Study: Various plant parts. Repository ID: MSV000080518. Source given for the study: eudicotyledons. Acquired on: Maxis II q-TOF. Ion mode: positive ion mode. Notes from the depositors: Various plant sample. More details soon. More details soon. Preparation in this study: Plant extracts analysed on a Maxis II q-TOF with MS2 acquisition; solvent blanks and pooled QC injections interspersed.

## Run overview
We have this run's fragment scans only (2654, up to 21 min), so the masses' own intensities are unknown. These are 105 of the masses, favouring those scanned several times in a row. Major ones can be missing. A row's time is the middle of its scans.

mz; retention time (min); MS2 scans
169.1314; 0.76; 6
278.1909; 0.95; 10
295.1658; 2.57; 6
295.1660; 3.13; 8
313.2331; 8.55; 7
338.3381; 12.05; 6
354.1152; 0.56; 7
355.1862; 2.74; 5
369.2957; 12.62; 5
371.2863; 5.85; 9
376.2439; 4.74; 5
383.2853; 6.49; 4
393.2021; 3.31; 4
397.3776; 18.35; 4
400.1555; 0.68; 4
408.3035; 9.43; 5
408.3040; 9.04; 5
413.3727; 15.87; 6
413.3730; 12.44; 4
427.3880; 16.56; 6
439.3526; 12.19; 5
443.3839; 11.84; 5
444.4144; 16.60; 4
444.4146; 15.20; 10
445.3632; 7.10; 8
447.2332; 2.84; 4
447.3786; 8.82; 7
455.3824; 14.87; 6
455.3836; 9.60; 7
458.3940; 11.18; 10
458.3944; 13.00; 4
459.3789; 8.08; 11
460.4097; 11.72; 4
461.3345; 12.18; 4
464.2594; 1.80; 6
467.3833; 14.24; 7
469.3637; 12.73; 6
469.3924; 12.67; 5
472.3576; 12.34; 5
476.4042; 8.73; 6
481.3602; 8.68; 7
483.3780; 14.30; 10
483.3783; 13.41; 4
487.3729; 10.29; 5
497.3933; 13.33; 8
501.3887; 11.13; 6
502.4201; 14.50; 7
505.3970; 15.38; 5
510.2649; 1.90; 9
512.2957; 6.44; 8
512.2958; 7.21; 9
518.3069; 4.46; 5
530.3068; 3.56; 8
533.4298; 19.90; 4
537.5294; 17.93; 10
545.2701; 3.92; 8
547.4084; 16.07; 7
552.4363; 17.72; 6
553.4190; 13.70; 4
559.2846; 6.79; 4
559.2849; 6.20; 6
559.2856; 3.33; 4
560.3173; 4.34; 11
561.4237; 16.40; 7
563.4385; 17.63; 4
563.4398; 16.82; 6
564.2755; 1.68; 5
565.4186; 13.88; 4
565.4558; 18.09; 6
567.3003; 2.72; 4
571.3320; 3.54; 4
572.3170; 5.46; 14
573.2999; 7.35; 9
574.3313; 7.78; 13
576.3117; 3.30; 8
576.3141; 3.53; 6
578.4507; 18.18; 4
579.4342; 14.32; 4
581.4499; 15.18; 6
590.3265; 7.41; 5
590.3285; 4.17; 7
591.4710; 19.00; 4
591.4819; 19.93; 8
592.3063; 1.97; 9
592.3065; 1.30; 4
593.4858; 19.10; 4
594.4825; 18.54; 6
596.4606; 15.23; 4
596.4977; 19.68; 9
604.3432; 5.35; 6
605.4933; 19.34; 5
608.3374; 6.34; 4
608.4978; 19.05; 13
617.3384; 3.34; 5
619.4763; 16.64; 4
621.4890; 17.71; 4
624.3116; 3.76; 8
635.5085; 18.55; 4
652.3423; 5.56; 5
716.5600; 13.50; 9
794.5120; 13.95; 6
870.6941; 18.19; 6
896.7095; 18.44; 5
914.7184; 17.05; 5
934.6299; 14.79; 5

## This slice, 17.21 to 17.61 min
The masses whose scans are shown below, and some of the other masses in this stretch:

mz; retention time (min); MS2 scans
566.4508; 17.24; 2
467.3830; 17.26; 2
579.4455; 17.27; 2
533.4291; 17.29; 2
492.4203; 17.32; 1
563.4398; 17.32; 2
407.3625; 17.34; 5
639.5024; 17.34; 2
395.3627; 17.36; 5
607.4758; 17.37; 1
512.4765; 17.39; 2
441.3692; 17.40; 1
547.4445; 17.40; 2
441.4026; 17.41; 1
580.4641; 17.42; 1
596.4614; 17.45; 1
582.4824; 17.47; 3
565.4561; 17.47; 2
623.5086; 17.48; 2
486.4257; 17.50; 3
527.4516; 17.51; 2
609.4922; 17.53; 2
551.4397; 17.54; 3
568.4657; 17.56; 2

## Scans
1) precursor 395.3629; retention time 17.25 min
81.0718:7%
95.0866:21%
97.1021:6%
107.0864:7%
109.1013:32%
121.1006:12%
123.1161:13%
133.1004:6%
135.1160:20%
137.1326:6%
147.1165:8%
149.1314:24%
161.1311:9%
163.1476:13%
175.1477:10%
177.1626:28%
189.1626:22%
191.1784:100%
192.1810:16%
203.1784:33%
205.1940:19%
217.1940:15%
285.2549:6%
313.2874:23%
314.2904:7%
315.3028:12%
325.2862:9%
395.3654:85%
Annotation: Best ion formula, uncertain: C29H47+. This scan alone may not settle the call. Estimated probability 0.65.
Peak formulas, by exact mass:
- 95.0866 C7H11+
- 97.1021 C7H13+
- 107.0864 C8H11+
- 109.1013 C8H13+
- 133.1004 C10H13+
- 137.1326 C10H17+
- 147.1165 C11H15+
- 177.1626 C13H21+
- 189.1626 C14H21+
- 203.1784 C15H23+ loss of C14H24
- 205.1940 C15H25+ loss of C14H22
- 217.1940 C16H25+ loss of C13H22
- 285.2549 C21H33+ loss of C8H14
- 313.2874 C23H37+ loss of C6H10
- 315.3028 C23H39+ loss of C6H8
- 325.2862 C24H37+ loss of C5H10
- 395.3654 precursor

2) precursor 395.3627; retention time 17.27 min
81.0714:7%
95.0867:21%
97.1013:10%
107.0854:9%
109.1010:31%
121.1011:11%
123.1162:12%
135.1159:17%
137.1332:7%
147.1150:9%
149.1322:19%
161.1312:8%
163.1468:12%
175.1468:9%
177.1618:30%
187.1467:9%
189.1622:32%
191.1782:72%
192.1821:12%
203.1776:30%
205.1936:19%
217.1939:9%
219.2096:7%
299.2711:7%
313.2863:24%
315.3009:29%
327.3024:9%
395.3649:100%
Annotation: Formula candidates: C24H47N2O2+, score 0.56; C29H47+, score 0.15. Under C24H47N2O2+: fragment formulas: 219.2096 C16H27+, 217.1939 C16H25+, 205.1936 C15H25+, 203.1776 C15H23+, 189.1622 C14H21+, 187.1467 C14H19+, 177.1618 C13H21+, 147.1150 C11H15+, 137.1332 C10H17+, 109.1010 C8H13+, 107.0854 C8H11+, 97.1013 C7H13+, 95.0867 C7H11+, 81.0714 C6H9+. Losses from the precursor: C5H8 to 327.3024.

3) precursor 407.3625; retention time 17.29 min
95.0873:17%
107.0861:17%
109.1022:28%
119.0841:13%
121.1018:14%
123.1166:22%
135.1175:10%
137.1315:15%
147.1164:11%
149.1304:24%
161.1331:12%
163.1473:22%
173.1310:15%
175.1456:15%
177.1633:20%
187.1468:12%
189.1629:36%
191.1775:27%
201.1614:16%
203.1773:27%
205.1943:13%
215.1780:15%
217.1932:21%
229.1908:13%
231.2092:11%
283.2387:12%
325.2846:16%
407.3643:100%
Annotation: The ion is C30H47+. May be an in-source fragment. Estimated probability 0.95.
Peak formulas, by exact mass:
- 107.0861 C8H11+
- 109.1022 C8H13+
- 119.0841 C9H11+
- 137.1315 C10H17+
- 147.1164 C11H15+
- 173.1310 C13H17+
- 177.1633 C13H21+
- 187.1468 C14H19+
- 189.1629 C14H21+
- 201.1614 C15H21+
- 203.1773 C15H23+
- 205.1943 C15H25+
- 215.1780 C16H23+ loss of C14H24
- 217.1932 C16H25+ loss of C14H22
- 231.2092 C17H27+ loss of C13H20
- 283.2387 C21H31+ loss of C9H16
- 325.2846 C24H37+ loss of C6H10
- 407.3643 precursor

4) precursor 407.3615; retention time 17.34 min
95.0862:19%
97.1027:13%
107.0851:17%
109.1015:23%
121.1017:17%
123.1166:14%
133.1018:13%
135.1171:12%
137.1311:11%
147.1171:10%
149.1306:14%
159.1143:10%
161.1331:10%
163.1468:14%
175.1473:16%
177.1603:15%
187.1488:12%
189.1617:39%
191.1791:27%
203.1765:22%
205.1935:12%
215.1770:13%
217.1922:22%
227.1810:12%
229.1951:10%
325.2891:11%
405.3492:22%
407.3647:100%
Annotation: Formula candidates: C25H47N2O2+, score 0.53. Under C25H47N2O2+: fragment formulas: 325.2891 C24H37+, 205.1935 C15H25+, 203.1765 C10H23N2O2+, 189.1617 C14H21+, 187.1488 C14H19+, 177.1603 C8H21N2O2+, 159.1143 C7H15N2O2+, 147.1171 C11H15+, 137.1311 C10H17+, 133.1018 C10H13+, 109.1015 C8H13+, 107.0851 C8H11+, 97.1027 C7H13+, 95.0862 C7H11+.

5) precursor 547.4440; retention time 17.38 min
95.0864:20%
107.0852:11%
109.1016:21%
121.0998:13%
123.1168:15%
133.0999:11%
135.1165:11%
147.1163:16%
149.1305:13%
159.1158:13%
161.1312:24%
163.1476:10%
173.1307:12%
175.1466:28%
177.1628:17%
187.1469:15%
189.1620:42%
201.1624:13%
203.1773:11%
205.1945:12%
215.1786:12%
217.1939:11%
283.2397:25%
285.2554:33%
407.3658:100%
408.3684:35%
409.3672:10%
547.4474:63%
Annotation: Formula candidates: C33H59N2O4+, score 0.14. Small ions: 109.1016 C8H13+, 95.0864 C7H11+.

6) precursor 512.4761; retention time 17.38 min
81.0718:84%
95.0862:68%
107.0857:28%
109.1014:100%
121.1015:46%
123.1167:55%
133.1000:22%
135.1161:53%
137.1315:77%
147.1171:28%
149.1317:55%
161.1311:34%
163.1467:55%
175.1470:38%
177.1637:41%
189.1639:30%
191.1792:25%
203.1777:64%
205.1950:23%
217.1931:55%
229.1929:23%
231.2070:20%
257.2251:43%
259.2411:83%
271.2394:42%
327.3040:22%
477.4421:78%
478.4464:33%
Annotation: Likely formula C35H58O ([M+NH4]+, ion C35H62NO+). This scan alone may not settle the call. Estimated probability 0.72.
Peak formulas, by exact mass:
- 95.0862 C7H11+
- 107.0857 C8H11+
- 109.1014 C8H13+
- 133.1000 C10H13+
- 137.1315 C10H17+
- 147.1171 C11H15+
- 177.1637 C13H21+
- 189.1639 C14H21+
- 203.1777 C15H23+
- 205.1950 C15H25+
- 217.1931 C16H25+
- 229.1929 C17H25+
- 257.2251 C19H29+
- 259.2411 C19H31+
- 271.2394 C20H31+
- 327.3040 C24H39+ loss of C11H23NO
- 477.4421 C35H57+ loss of H2O + NH3

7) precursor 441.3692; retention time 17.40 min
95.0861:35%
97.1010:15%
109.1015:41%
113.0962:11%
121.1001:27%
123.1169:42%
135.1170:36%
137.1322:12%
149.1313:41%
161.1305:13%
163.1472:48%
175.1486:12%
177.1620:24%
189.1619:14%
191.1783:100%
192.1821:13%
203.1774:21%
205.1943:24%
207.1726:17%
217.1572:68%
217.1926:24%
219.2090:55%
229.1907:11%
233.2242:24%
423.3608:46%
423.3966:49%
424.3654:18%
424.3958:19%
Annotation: The ion is C30H49O2+. Estimated probability 1.00.
Peak formulas, by exact mass:
- 95.0861 C7H11+
- 97.1010 C7H13+
- 109.1015 C8H13+
- 113.0962 C7H13O+
- 137.1322 C10H17+
- 177.1620 C13H21+
- 189.1619 C14H21+
- 203.1774 C15H23+
- 205.1943 C15H25+
- 207.1726 C14H23O+
- 217.1572 C15H21O+
- 217.1926 C16H25+
- 219.2090 C16H27+
- 233.2242 C17H29+
- 423.3608 C30H47O+ loss of H2O

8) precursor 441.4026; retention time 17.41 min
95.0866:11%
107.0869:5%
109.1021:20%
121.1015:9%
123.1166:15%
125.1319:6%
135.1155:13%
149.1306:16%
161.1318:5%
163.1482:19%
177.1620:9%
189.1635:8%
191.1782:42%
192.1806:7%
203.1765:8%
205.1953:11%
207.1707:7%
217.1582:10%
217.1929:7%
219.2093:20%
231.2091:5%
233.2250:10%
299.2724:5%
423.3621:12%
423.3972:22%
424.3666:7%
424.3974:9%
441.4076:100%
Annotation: Formula candidates: C26H53N2O3+, score 0.42. Small ions: 125.1319 C9H17+, 109.1021 C8H13+, 107.0869 C8H11+, 95.0866 C7H11+.

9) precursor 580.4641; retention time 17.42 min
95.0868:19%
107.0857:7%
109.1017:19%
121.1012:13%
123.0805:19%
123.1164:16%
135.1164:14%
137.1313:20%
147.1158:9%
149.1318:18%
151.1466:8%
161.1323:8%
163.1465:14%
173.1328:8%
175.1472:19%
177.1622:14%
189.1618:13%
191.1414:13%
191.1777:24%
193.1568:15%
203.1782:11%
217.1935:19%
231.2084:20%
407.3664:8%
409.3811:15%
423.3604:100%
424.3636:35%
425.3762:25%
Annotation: Small ions: 109.1017 C8H13+, 95.0868 C7H11+.

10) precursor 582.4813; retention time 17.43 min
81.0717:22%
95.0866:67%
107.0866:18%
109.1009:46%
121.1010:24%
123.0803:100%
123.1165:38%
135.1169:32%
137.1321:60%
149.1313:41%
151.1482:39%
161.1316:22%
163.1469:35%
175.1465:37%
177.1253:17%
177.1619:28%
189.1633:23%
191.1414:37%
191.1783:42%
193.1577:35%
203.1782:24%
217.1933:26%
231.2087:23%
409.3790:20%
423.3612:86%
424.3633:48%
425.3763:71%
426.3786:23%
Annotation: Small ions: 107.0866 C8H11+, 95.0866 C7H11+.

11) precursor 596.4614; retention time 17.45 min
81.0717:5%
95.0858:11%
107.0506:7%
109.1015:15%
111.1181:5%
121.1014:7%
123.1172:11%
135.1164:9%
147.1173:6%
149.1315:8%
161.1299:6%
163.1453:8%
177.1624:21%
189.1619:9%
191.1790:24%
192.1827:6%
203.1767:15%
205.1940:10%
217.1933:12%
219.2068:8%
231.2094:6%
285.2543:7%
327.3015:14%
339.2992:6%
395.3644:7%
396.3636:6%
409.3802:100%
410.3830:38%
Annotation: Formula candidates: C33H62N3O6+, score 0.09. Small ions: 111.1181 C8H15+, 109.1015 C8H13+, 95.0858 C7H11+.

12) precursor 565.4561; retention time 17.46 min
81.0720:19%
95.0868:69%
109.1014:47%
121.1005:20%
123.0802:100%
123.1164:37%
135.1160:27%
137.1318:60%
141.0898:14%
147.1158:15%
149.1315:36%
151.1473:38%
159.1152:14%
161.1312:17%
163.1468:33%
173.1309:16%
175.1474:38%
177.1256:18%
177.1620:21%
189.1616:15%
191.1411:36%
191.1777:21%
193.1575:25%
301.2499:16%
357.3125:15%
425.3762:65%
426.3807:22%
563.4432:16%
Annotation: Formula candidates: C33H61N2O5+, score 0.22; C38H61O3+, score 0.09. Small ions: 109.1014 C8H13+, 95.0868 C7H11+.

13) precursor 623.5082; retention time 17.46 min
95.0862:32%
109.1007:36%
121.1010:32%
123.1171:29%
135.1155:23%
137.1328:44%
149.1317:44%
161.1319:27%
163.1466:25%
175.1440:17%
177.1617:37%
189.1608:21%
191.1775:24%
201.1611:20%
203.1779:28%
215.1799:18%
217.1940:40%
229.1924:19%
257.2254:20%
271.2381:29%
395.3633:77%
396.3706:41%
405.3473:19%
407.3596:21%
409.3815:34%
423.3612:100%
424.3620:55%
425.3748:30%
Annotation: Small ions: 137.1328 C10H17+, 95.0862 C7H11+.

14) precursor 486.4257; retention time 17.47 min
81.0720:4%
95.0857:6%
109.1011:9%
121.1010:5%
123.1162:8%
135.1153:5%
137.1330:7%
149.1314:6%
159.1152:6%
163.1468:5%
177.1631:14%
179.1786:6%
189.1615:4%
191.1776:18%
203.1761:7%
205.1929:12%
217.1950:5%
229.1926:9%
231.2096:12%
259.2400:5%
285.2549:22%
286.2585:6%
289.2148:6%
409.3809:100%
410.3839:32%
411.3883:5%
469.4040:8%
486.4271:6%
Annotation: Likely formula C32H52O2 ([M+NH4]+, ion C32H56NO2+). Estimated probability 0.91. Class: Prenol lipids.
Structure candidates for C32H52O2 [M+NH4]+, most likely first:
- 18% lupeol acetate, C=C(C)C1CCC2(C)CCC3(C)C(CCC4C5(C)CCC(OC(C)=O)C(C)(C)C5CCC43C)C12
- 12% taraxasterol acetate, C=C1CCC2(C)CCC3(C)C(CCC4C5(C)CCC(OC(C)=O)C(C)(C)C5CCC43C)C2C1C
- 9% Germanicol acetate, CC(=O)OC1CCC2(C)C(CCC3(C)C2CCC2C4=CC(C)(C)CCC4(C)CCC23C)C1(C)C
- 61% something else
Peak formulas, by exact mass:
- 95.0857 C7H11+
- 109.1011 C8H13+
- 137.1330 C10H17+
- 159.1152 C12H15+
- 177.1631 C13H21+
- 179.1786 C13H23+
- 189.1615 C14H21+
- 205.1929 C15H25+
- 217.1950 C16H25+
- 229.1926 C17H25+
- 231.2096 C17H27+
- 259.2400 C19H31+
- 285.2549 C21H33+
- 289.2148 C19H29O2+ loss of C13H27N
- 409.3809 C30H49+ loss of C2H7NO2
- 469.4040 C32H53O2+ loss of NH3
- 486.4271 precursor

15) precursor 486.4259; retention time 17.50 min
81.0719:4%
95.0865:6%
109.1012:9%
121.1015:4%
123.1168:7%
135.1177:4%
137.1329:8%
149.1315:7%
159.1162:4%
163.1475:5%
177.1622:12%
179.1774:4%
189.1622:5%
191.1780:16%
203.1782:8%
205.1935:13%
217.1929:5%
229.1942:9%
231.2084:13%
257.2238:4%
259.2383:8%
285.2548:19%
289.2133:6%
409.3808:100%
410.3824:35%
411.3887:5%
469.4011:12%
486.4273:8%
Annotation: Likely formula C32H52O2 ([M+NH4]+, ion C32H56NO2+). Estimated probability 0.92. Class: Prenol lipids.
Structure candidates for C32H52O2 [M+NH4]+, most likely first:
- 19% lupeol acetate, C=C(C)C1CCC2(C)CCC3(C)C(CCC4C5(C)CCC(OC(C)=O)C(C)(C)C5CCC43C)C12
- 12% taraxasterol acetate, C=C1CCC2(C)CCC3(C)C(CCC4C5(C)CCC(OC(C)=O)C(C)(C)C5CCC43C)C2C1C
- 9% Germanicol acetate, CC(=O)OC1CCC2(C)C(CCC3(C)C2CCC2C4=CC(C)(C)CCC4(C)CCC23C)C1(C)C
- 60% something else
Peak formulas, by exact mass:
- 95.0865 C7H11+
- 109.1012 C8H13+
- 137.1329 C10H17+
- 159.1162 C12H15+
- 177.1622 C13H21+
- 179.1774 C13H23+
- 189.1622 C14H21+
- 203.1782 C15H23+
- 205.1935 C15H25+
- 217.1929 C16H25+
- 229.1942 C17H25+
- 231.2084 C17H27+
- 257.2238 C19H29+
- 285.2548 C21H33+
- 289.2133 C19H29O2+ loss of C13H27N
- 409.3808 C30H49+ loss of C2H7NO2
- 469.4011 C32H53O2+ loss of NH3
- 486.4273 precursor

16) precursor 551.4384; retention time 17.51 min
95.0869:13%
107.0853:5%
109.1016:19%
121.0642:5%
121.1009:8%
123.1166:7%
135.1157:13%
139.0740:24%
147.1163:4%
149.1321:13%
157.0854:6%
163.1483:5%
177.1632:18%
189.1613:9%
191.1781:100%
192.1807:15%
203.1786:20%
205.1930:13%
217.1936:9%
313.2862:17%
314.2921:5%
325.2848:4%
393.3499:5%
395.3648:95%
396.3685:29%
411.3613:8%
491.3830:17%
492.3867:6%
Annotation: Formula candidates: C32H59N2O5+, score 0.13. Small ions: 109.1016 C8H13+, 95.0869 C7H11+.

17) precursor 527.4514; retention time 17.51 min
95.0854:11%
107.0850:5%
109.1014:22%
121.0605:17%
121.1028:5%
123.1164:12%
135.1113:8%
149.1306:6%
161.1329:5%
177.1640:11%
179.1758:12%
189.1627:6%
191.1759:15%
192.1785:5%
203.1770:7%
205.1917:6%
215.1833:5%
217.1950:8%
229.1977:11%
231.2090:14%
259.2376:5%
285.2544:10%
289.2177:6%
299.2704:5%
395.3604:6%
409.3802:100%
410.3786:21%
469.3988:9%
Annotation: Best ion formula, uncertain: C34H59N2O2+. This ion alone may not settle the call. Estimated probability 0.85.
Peak formulas, by exact mass:
- 95.0854 C7H11+
- 107.0850 C8H11+
- 109.1014 C8H13+
- 177.1640 C13H21+
- 189.1627 C14H21+
- 205.1917 C10H25N2O2+
- 217.1950 C16H25+
- 259.2376 C14H31N2O2+
- 289.2177 C19H29O2+
- 395.3604 C24H47N2O2+ loss of C10H12
- 410.3786 C29H48N+ loss of C5H11NO2
- 469.3988 C32H53O2+ loss of C2H6N2

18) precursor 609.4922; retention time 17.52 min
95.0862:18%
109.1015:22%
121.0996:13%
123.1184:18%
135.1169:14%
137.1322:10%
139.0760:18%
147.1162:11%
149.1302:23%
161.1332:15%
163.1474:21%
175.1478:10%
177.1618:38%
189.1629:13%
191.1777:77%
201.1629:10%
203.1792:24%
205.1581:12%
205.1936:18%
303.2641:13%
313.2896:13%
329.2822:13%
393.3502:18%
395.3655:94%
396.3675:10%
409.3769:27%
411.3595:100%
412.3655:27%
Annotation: Small ions: 109.1015 C8H13+, 95.0862 C7H11+.

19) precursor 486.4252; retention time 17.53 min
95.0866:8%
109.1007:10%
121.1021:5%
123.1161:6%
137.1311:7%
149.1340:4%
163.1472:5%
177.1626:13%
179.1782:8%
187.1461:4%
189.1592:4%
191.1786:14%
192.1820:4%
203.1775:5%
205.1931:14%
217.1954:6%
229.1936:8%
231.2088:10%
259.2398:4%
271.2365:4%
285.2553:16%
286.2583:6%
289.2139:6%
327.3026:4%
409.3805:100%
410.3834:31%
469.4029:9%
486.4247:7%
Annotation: Likely formula C32H52O2 ([M+NH4]+, ion C32H56NO2+). Estimated probability 0.92. Class: Prenol lipids.
Structure candidates for C32H52O2 [M+NH4]+, most likely first:
- 19% lupeol acetate, C=C(C)C1CCC2(C)CCC3(C)C(CCC4C5(C)CCC(OC(C)=O)C(C)(C)C5CCC43C)C12
- 12% taraxasterol acetate, C=C1CCC2(C)CCC3(C)C(CCC4C5(C)CCC(OC(C)=O)C(C)(C)C5CCC43C)C2C1C
- 9% Germanicol acetate, CC(=O)OC1CCC2(C)C(CCC3(C)C2CCC2C4=CC(C)(C)CCC4(C)CCC23C)C1(C)C
- 60% something else
Peak formulas, by exact mass:
- 95.0866 C7H11+
- 109.1007 C8H13+
- 137.1311 C10H17+
- 177.1626 C13H21+
- 179.1782 C13H23+
- 203.1775 C15H23+
- 205.1931 C15H25+
- 217.1954 C16H25+
- 229.1936 C17H25+
- 231.2088 C17H27+
- 259.2398 C19H31+
- 285.2553 C21H33+
- 289.2139 C19H29O2+ loss of C13H27N
- 327.3026 C24H39+ loss of C8H17NO2
- 409.3805 C30H49+ loss of C2H7NO2
- 469.4029 C32H53O2+ loss of NH3
- 486.4247 precursor

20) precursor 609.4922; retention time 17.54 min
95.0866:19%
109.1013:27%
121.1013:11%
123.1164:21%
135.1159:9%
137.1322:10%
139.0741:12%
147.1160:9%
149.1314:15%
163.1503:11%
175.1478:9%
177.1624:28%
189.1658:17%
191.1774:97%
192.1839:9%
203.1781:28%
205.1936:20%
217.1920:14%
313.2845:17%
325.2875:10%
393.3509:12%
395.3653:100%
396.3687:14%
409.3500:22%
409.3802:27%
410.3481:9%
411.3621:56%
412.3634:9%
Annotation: Small ions: 95.0866 C7H11+.

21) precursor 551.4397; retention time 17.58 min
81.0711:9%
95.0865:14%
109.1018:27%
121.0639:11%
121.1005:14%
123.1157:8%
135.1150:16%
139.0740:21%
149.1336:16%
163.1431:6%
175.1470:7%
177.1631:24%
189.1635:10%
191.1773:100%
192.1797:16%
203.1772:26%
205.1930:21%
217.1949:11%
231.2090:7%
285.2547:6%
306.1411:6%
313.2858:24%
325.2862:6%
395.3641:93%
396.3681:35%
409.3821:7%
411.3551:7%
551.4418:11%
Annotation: Formula candidates: C32H59N2O5+, score 0.22. Small ions: 109.1018 C8H13+, 95.0865 C7H11+, 81.0711 C6H9+.

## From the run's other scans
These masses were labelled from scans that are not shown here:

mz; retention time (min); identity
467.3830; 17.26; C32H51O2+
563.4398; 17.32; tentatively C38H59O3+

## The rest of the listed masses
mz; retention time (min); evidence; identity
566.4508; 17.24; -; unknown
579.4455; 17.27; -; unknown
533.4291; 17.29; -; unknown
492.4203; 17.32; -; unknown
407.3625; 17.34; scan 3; probably C30H47+
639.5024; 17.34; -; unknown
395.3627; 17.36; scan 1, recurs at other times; tentatively C29H47+ (perhaps background, or a peak's tail)
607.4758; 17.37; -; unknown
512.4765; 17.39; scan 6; probably C35H58O [M+NH4]+
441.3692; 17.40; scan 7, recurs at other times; C30H49O2+ (perhaps background, or a peak's tail)
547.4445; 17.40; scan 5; unknown
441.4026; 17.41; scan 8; unknown
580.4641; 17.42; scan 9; unknown
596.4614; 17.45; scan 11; unknown
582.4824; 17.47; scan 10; unknown
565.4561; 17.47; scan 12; unknown
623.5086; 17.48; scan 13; unknown
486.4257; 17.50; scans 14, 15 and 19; probably C32H52O2 [M+NH4]+
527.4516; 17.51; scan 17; tentatively C34H59N2O2+
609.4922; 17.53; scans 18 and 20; unknown
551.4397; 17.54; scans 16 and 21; unknown
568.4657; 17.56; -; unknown